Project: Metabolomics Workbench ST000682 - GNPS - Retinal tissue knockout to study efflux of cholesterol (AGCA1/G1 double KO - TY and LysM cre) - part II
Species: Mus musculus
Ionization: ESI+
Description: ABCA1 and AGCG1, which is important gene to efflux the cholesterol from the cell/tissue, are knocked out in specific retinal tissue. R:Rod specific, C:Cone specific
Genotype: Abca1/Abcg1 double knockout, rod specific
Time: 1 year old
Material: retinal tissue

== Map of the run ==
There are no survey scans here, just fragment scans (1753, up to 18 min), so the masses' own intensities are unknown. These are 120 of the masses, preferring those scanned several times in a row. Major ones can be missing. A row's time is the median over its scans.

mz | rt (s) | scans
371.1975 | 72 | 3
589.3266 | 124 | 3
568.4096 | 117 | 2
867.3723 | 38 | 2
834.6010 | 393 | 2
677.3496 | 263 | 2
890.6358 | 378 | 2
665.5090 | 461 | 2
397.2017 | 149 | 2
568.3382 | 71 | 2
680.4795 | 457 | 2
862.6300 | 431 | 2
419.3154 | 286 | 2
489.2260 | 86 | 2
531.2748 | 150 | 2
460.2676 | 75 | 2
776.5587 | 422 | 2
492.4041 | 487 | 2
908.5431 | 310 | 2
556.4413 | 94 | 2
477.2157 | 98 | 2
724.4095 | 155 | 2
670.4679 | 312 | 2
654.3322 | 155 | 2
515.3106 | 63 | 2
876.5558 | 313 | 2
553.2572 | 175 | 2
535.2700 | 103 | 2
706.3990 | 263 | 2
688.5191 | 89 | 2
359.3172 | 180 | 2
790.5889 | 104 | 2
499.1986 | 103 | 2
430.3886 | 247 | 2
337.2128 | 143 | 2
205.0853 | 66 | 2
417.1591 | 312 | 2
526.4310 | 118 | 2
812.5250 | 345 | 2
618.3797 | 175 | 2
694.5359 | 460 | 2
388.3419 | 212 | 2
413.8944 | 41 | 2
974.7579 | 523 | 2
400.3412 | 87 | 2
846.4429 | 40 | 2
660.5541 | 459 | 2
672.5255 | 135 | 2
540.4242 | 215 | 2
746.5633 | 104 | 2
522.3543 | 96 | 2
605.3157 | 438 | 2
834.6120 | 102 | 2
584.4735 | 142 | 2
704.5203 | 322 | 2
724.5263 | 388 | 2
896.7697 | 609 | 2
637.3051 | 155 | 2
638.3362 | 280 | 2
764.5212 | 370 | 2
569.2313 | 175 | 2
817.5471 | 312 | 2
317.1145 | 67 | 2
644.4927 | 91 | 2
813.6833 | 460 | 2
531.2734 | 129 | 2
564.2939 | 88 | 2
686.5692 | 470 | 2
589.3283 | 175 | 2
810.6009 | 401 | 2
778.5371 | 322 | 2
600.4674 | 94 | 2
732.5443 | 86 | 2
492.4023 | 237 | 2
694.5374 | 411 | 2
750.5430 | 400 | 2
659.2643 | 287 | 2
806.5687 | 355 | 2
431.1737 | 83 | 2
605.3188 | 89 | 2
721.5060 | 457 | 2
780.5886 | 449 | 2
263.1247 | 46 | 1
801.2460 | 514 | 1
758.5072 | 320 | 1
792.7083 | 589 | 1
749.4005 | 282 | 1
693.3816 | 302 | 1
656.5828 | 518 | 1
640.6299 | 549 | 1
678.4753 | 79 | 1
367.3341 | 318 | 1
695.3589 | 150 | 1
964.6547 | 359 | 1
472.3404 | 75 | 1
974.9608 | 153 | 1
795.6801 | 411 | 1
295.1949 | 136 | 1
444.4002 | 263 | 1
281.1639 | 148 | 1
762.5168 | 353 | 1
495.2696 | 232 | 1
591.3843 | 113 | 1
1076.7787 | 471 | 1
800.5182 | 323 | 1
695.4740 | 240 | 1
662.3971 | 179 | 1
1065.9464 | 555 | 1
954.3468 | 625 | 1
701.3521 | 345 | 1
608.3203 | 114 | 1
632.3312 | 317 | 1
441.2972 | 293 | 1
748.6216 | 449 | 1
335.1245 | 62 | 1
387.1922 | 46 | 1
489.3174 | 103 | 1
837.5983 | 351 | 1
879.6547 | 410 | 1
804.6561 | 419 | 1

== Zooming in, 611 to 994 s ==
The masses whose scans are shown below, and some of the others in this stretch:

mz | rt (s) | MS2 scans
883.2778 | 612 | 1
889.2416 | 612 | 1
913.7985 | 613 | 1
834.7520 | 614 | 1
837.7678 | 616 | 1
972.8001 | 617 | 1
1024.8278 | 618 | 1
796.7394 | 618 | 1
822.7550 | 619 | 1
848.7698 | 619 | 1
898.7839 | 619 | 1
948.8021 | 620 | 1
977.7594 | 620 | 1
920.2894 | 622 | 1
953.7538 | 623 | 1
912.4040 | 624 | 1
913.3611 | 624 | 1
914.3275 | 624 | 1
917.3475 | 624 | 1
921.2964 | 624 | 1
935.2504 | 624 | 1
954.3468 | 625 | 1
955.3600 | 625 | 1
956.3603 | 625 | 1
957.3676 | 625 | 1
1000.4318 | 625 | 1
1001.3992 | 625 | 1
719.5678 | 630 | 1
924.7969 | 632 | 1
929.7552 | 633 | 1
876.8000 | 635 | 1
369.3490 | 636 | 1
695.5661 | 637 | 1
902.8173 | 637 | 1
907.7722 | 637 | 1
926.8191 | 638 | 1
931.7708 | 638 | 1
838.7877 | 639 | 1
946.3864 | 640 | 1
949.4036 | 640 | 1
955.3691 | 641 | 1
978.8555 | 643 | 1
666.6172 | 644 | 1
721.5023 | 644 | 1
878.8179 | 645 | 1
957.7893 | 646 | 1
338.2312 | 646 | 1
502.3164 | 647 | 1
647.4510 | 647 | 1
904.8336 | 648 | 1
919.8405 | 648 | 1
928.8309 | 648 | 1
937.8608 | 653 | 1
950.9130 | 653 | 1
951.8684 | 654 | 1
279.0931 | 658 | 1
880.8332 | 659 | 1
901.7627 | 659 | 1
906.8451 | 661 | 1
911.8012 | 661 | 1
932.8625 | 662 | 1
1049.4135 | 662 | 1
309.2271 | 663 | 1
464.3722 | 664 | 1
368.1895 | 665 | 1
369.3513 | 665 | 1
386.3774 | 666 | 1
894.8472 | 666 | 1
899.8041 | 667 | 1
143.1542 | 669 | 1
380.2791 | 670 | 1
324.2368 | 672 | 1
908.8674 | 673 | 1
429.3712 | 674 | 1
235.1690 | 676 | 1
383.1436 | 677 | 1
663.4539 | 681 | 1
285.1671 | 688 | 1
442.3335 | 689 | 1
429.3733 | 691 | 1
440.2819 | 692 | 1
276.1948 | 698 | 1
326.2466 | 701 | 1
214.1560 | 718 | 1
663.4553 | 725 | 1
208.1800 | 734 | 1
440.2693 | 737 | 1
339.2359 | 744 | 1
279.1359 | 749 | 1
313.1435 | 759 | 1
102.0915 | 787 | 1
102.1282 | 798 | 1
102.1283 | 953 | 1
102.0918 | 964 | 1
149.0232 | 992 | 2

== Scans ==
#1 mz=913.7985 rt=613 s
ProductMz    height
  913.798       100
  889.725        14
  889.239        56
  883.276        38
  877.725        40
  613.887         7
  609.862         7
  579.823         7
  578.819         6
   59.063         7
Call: Ion formula C57H105N2O6+; adduct and structure open. Another ion of the same compound would help confirm this. Much of the strong signal is not assigned to this ion.

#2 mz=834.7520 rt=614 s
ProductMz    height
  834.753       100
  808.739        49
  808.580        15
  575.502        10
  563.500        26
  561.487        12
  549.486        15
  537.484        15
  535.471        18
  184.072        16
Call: Precursor ion composition C52H100NO6+; no structure assigned.
Peak assignments:
535.471 C34H63O4+
537.484 C34H65O4+
549.486 C35H65O4+
561.487 C36H65O4+
563.500 C36H67O4+
575.502 C37H67O4+
808.739 C50H98NO6+ (loss of C2H2)
834.753 precursor

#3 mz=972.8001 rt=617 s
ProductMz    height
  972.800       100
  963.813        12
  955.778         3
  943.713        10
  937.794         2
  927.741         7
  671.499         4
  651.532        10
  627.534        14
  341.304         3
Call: [M+NH4]+ of TG 60:10, C63H102O6 (rule-based lipid annotation). Sum composition; the individual chains are not resolved.
Peak assignments:
341.304 C21H41O3+
627.534 C41H71O4+
651.532 C43H71O4+
927.741 C61H99O6+ (loss of C2H7N)
955.778 C63H103O6+ (loss of NH3)
972.800 precursor

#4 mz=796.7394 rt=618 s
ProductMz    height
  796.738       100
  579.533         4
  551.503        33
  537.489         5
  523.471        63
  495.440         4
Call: Lipid: TG 46:0 (C49H94O6, [M+NH4]+). Only the total of carbons and double bonds is known.
Peak assignments:
495.440 C31H59O4+
523.471 C33H63O4+
537.489 C34H65O4+
551.503 C35H67O4+
579.533 C37H71O4+
796.738 precursor

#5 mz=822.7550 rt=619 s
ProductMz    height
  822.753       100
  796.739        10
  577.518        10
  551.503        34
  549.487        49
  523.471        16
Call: Ion formula C51H100NO6+; adduct and structure open.
Peak assignments:
523.471 C33H63O4+
549.487 C35H65O4+
551.503 C35H67O4+
577.518 C37H69O4+
796.739 C49H98NO6+ (loss of C2H2)
822.753 precursor

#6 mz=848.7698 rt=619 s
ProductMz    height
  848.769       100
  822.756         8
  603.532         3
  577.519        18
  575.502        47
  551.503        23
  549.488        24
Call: Level 3: TG 50:2 | C53H98O6 | [M+NH4]+.
Peak assignments:
549.488 C35H65O4+
551.503 C35H67O4+
575.502 C37H67O4+
577.519 C37H69O4+
603.532 C39H71O4+
822.756 C51H100NO6+ (loss of C2H2)
848.769 precursor

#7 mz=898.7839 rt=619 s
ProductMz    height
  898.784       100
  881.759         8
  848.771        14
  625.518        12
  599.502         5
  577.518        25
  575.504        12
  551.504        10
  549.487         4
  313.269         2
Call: Ion formula C57H104NO6+; adduct and structure open.
Peak assignments:
549.487 C35H65O4+
551.504 C35H67O4+
575.504 C37H67O4+
577.518 C37H69O4+
599.502 C39H67O4+
625.518 C41H69O4+
848.771 C53H102NO6+ (loss of C4H2)
881.759 C57H101O6+ (loss of NH3)
898.784 precursor

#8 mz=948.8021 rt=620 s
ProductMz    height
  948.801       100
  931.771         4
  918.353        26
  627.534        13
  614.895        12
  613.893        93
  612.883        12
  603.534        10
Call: Ion formula probably C61H106NO6+. Much of the strong signal is not assigned to this ion.

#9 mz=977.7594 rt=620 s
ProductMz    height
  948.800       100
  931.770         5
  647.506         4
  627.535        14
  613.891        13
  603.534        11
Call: Elutes with scan 3, and together they fit one molecule, C63H102O6, as [M+NH4]+ there and [M+Na]+ here. That would make the ion C63H102NaO6+.

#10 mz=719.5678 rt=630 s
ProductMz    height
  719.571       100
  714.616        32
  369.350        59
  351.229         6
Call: Probably CE 22:6, C49H76O2, as [M+Na]+.
Peak assignments:
351.229 C22H32NaO2+
719.571 precursor

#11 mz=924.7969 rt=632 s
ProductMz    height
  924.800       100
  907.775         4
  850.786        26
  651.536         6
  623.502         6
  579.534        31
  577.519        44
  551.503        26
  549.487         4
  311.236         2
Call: Ion formula C59H106NO6+; adduct and structure open.
Peak assignments:
311.236 C22H31O+
549.487 C35H65O4+
551.503 C35H67O4+
577.519 C37H69O4+
579.534 C37H71O4+
623.502 C41H67O4+
651.536 C43H71O4+
907.775 C59H103O6+ (loss of NH3)
924.800 precursor

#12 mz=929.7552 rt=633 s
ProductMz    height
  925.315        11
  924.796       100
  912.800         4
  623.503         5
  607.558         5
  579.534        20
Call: Ion formula C59H102NaO6+; adduct and structure open. Another ion of the same compound would help confirm this.

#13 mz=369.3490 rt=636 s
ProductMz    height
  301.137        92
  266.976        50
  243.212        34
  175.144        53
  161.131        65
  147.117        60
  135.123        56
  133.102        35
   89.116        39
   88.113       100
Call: Ion formula probably C27H45+. This scan alone may not settle the call.

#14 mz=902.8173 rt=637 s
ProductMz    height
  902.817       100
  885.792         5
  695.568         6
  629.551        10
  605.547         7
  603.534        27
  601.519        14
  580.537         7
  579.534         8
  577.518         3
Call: Level 3: TG 54:3 | C57H104O6 | [M+NH4]+.
Peak assignments:
577.518 C37H69O4+
579.534 C37H71O4+
601.519 C39H69O4+
603.534 C39H71O4+
605.547 C39H73O4+
629.551 C41H73O4+
885.792 C57H105O6+ (loss of NH3)
902.817 precursor

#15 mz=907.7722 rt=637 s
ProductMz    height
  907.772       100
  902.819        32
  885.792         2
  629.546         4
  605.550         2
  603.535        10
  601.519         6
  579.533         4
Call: Appears at about the same time as scan 14, and together they fit one molecule, C57H104O6, as [M+NH4]+ there and [M+Na]+ here. Without that clue: Ion formula probably C59H103O6+. Another ion of the same compound would help confirm this.

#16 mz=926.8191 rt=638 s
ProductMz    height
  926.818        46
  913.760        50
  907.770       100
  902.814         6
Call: Ion formula probably C59H108NO6+. This scan alone may not settle the call. Much of the strong signal is not assigned to this ion.

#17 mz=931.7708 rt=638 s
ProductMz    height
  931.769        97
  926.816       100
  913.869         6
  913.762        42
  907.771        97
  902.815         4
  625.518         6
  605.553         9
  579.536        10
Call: Ion formula probably C59H104NaO6+. Another ion of the same compound would help confirm this.

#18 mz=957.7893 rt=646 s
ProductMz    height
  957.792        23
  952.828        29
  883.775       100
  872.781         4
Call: Ion formula probably C61H106NaO6+.

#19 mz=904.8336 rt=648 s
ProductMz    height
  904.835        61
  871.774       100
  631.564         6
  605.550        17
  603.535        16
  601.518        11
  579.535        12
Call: Ion formula probably C57H110NO6+. Much of the strong signal is not assigned to this ion.

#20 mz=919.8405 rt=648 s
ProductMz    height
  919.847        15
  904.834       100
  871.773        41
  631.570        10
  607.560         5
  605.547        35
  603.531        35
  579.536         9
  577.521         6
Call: Ion formula probably C57H111N2O6+. Another ion of the same compound would help confirm this.

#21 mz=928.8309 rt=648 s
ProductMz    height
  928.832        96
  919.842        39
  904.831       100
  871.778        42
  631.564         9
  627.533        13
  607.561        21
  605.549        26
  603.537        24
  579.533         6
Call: Ion formula C59H110NO6+; adduct and structure open.

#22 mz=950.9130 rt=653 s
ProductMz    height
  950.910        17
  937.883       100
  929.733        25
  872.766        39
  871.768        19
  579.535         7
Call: Ion formula probably C60H120NO6+. This scan alone may not settle the call. Much of the strong signal is not assigned to this ion.

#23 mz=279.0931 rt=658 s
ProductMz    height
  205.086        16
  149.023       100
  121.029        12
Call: Tentative formulas, best first: C10H20N2O3PS+, score 0.24. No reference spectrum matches.

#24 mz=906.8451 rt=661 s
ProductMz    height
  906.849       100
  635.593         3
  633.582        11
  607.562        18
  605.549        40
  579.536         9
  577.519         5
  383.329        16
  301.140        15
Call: Lipid: TG 54:1 (C57H108O6, [M+NH4]+). Sum composition; the individual chains are not resolved.
Peak assignments:
383.329 C27H43O+
577.519 C37H69O4+
579.536 C37H71O4+
605.549 C39H73O4+
607.562 C39H75O4+
633.582 C41H77O4+
906.849 precursor

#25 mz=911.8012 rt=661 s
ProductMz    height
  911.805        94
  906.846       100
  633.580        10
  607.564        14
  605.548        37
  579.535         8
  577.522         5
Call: Appears at about the same time as scan 24, and together they fit one molecule, C57H108O6, as [M+NH4]+ there and [M+Na]+ here. The ion is then C57H108NaO6+.

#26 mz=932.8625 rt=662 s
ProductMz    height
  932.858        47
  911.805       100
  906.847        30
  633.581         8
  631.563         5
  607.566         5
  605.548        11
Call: Ion formula C59H114NO6+; adduct and structure open. Much of the strong signal is not assigned to this ion.

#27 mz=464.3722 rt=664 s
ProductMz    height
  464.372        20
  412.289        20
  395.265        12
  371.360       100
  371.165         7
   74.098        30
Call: Ion formula probably C28H50NO4+. This scan alone may not settle the call. Much of the strong signal is not assigned to this ion.

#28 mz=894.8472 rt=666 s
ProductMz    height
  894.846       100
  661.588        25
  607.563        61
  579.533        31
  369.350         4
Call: Level 3: TG 53:0 | C56H108O6 | [M+NH4]+.
Peak assignments:
369.350 C27H45+
579.533 C37H71O4+
607.563 C39H75O4+
894.846 precursor

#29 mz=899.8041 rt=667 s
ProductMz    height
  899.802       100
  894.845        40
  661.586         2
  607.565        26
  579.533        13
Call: Comes out with scan 28, and the two masses fit one molecule, C56H108O6, as [M+NH4]+ there and [M+Na]+ here. That would make the ion C56H108NaO6+.

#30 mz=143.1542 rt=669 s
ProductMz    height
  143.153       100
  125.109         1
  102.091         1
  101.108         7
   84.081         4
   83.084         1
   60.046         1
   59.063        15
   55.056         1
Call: Ion formula probably C8H19N2+. Another ion of the same compound would help confirm this.

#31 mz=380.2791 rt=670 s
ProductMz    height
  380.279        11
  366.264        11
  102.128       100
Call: Ion formula probably C22H38NO4+. This scan alone may not settle the call.
Peak assignments:
102.128 C6H16N+
366.264 C21H36NO4+ (loss of CH2)
380.279 precursor

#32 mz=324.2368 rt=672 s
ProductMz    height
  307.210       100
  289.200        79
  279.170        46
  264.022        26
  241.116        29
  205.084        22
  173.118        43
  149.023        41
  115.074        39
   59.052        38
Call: Neutral losses: NH3 to 307.210, H2O + NH3 to 289.200. No confident formula. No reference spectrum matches.

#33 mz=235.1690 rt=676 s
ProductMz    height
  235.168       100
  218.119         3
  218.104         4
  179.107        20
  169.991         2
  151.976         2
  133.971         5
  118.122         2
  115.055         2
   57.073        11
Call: Likely formula C15H22O2 ([M+H]+, ion C15H23O2+).

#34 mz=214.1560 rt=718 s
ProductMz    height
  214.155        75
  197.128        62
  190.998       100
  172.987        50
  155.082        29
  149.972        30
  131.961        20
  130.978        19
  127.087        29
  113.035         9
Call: Ion formula probably C10H20N3O2+. This spectrum alone may not be enough to confirm it. Much of the strong signal is not assigned to this ion.

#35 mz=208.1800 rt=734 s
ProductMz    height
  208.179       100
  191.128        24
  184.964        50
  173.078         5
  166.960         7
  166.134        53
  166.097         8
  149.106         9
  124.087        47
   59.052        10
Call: Neutral losses: C3H6 to 166.134, C3H9N to 149.106. By mass alone: 166.134 C9H16N3+. No confident formula. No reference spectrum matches.

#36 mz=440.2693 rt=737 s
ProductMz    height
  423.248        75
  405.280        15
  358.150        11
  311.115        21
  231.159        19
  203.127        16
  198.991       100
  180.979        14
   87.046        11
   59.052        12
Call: No confident formula. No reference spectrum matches.

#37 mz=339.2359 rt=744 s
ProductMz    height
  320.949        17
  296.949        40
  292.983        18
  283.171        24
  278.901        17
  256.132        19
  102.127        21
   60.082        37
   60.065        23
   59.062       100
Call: By mass alone: 102.127 C6H16N+. No confident formula. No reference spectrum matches.

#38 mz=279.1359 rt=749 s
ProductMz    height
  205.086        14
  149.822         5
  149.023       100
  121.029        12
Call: Tentative formulas, best first: C12H24O5P+, score 0.25. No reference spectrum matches.

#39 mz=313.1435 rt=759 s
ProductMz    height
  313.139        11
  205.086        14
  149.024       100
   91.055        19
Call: Likely Benzyl butyl phthalate, CCCCOC(=O)c1ccccc1C(=O)OCc1ccccc1 or a close isomer (C19H20O4, [M+H]+).
Peak assignments:
149.024 C8H5O3+
205.086 C12H13O3+
Structure candidates for C19H20O4 [M+H]+, most likely first:
Benzyl butyl phthalate, CCCCOC(=O)c1ccccc1C(=O)OCc1ccccc1: 45%
not listed: 55%

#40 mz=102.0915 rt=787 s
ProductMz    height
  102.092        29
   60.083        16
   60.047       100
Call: Ion formula probably C5H12NO+. Much of the strong signal is not assigned to this ion.

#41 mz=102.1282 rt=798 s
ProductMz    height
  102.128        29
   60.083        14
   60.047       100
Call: Ion formula probably C6H16N+. Much of the strong signal is not assigned to this ion.

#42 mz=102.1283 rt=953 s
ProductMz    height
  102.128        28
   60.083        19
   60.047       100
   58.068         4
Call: Ion formula probably C6H16N+. Much of the strong signal is not assigned to this ion.

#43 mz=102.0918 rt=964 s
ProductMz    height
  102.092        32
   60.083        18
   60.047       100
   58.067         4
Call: Ion formula probably C5H12NO+. Much of the strong signal is not assigned to this ion.

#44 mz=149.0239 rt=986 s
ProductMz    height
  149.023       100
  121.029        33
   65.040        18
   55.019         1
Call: Ion formula probably C8H5O3+. This scan alone may not settle the call.

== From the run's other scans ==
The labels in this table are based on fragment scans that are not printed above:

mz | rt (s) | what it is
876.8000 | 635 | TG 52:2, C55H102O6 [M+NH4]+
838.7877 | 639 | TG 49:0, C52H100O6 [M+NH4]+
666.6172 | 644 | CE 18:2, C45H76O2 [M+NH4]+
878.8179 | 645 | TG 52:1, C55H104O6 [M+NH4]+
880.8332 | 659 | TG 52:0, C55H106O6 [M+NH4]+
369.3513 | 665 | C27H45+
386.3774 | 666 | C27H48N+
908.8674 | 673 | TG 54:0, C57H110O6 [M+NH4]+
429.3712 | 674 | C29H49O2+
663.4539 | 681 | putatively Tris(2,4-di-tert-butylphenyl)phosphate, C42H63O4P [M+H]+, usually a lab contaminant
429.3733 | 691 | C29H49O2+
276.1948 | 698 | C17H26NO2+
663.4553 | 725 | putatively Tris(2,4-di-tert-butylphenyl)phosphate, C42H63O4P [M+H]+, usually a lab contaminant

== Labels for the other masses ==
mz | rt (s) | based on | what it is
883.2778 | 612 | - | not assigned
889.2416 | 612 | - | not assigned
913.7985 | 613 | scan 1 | probably C57H105N2O6+ (the spectrum may be mixed)
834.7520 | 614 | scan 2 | C52H100NO6+
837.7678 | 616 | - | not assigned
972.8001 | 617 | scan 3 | TG 60:10, C63H102O6 [M+NH4]+
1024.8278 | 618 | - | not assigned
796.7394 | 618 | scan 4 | TG 46:0, C49H94O6 [M+NH4]+
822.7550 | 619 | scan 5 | C51H100NO6+
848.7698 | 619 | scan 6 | TG 50:2, C53H98O6 [M+NH4]+
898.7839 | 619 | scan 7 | C57H104NO6+
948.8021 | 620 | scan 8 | tentatively C61H106NO6+ (the spectrum may be mixed)
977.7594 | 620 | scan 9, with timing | probably [M+Na]+ of the molecule that gives 972.8001 (TG 60:10)
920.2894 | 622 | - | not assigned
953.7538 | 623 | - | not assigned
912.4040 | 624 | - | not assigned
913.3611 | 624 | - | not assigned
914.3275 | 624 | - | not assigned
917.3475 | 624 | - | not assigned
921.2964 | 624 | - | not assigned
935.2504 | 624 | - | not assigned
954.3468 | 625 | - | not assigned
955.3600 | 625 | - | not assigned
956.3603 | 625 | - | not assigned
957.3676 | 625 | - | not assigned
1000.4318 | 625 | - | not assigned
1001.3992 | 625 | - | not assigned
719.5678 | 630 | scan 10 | likely CE 22:6, C49H76O2 [M+Na]+
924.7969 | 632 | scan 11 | C59H106NO6+
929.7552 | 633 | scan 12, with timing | probably C59H102NaO6+, though it may just be [M+2Na-H]+ of the molecule that gives 902.8173 (TG 54:3)
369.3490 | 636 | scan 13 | tentatively C27H45+
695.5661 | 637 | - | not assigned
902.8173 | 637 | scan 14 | TG 54:3, C57H104O6 [M+NH4]+
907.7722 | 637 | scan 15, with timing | tentatively C59H103O6+, though it may just be [M+Na]+ of the molecule that gives 902.8173 (TG 54:3)
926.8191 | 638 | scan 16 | tentatively C59H108NO6+ (the spectrum may be mixed)
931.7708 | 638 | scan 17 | tentatively C59H104NaO6+
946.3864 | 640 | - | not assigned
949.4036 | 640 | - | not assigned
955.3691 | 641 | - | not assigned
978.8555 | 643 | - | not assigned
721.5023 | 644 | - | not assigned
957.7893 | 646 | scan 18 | tentatively C61H106NaO6+
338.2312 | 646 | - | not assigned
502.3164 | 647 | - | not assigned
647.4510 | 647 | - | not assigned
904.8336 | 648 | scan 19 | tentatively C57H110NO6+ (the spectrum may be mixed)
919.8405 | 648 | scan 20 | tentatively C57H111N2O6+
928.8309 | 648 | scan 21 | probably C59H110NO6+
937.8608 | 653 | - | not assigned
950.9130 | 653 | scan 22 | tentatively C60H120NO6+ (the spectrum may be mixed)
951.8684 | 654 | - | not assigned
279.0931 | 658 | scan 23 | not assigned
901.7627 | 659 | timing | probably [M+K]+ of the molecule that gives 880.8332 (TG 52:0)
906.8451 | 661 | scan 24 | TG 54:1, C57H108O6 [M+NH4]+
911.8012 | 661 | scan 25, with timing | probably [M+Na]+ of the molecule that gives 906.8451 (TG 54:1)
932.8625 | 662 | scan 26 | probably C59H114NO6+ (the spectrum may be mixed)
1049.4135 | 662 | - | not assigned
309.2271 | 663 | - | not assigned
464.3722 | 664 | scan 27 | tentatively C28H50NO4+ (the spectrum may be mixed)
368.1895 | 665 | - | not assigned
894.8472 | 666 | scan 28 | TG 53:0, C56H108O6 [M+NH4]+
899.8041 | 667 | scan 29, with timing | probably [M+Na]+ of the molecule that gives 894.8472 (TG 53:0)
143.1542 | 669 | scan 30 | tentatively C8H19N2+
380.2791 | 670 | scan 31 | tentatively C22H38NO4+
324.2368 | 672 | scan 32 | not assigned
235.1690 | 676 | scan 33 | probably C15H22O2 [M+H]+
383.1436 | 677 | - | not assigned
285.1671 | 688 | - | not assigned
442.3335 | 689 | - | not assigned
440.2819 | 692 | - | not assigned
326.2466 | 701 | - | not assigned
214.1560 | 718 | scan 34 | tentatively C10H20N3O2+ (the spectrum may be mixed)
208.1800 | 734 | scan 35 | not assigned
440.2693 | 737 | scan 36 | not assigned
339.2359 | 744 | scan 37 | not assigned
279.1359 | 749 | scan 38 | not assigned
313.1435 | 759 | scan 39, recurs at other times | likely Benzyl butyl phthalate or an isomer, C19H20O4 [M+H]+, usually a lab contaminant (perhaps background, or a peak's tail)
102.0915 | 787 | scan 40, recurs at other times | tentatively C5H12NO+ (the spectrum may be mixed) (perhaps background, or a peak's tail)
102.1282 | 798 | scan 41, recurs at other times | tentatively C6H16N+ (the spectrum may be mixed) (perhaps background, or a peak's tail)
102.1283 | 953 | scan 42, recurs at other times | tentatively C6H16N+ (the spectrum may be mixed) (perhaps background, or a peak's tail)
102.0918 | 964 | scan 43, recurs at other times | tentatively C5H12NO+ (the spectrum may be mixed) (perhaps background, or a peak's tail)
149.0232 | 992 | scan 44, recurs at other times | tentatively C8H5O3+ (perhaps background, or a peak's tail)

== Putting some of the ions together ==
- At 617 s, 2 masses probably come from one molecule, TG 60:10 (C63H102O6): 972.8001 [M+NH4]+ and 977.7594 [M+Na]+.
- At 659 s, 2 masses probably come from one molecule, TG 52:0 (C55H106O6): 880.8332 [M+NH4]+ and 901.7627 [M+K]+.
- At 661 s, 2 masses probably come from one molecule, TG 54:1 (C57H108O6): 906.8451 [M+NH4]+ and 911.8012 [M+Na]+.
- At 666 s, 2 masses probably come from one molecule, TG 53:0 (C56H108O6): 894.8472 [M+NH4]+ and 899.8041 [M+Na]+.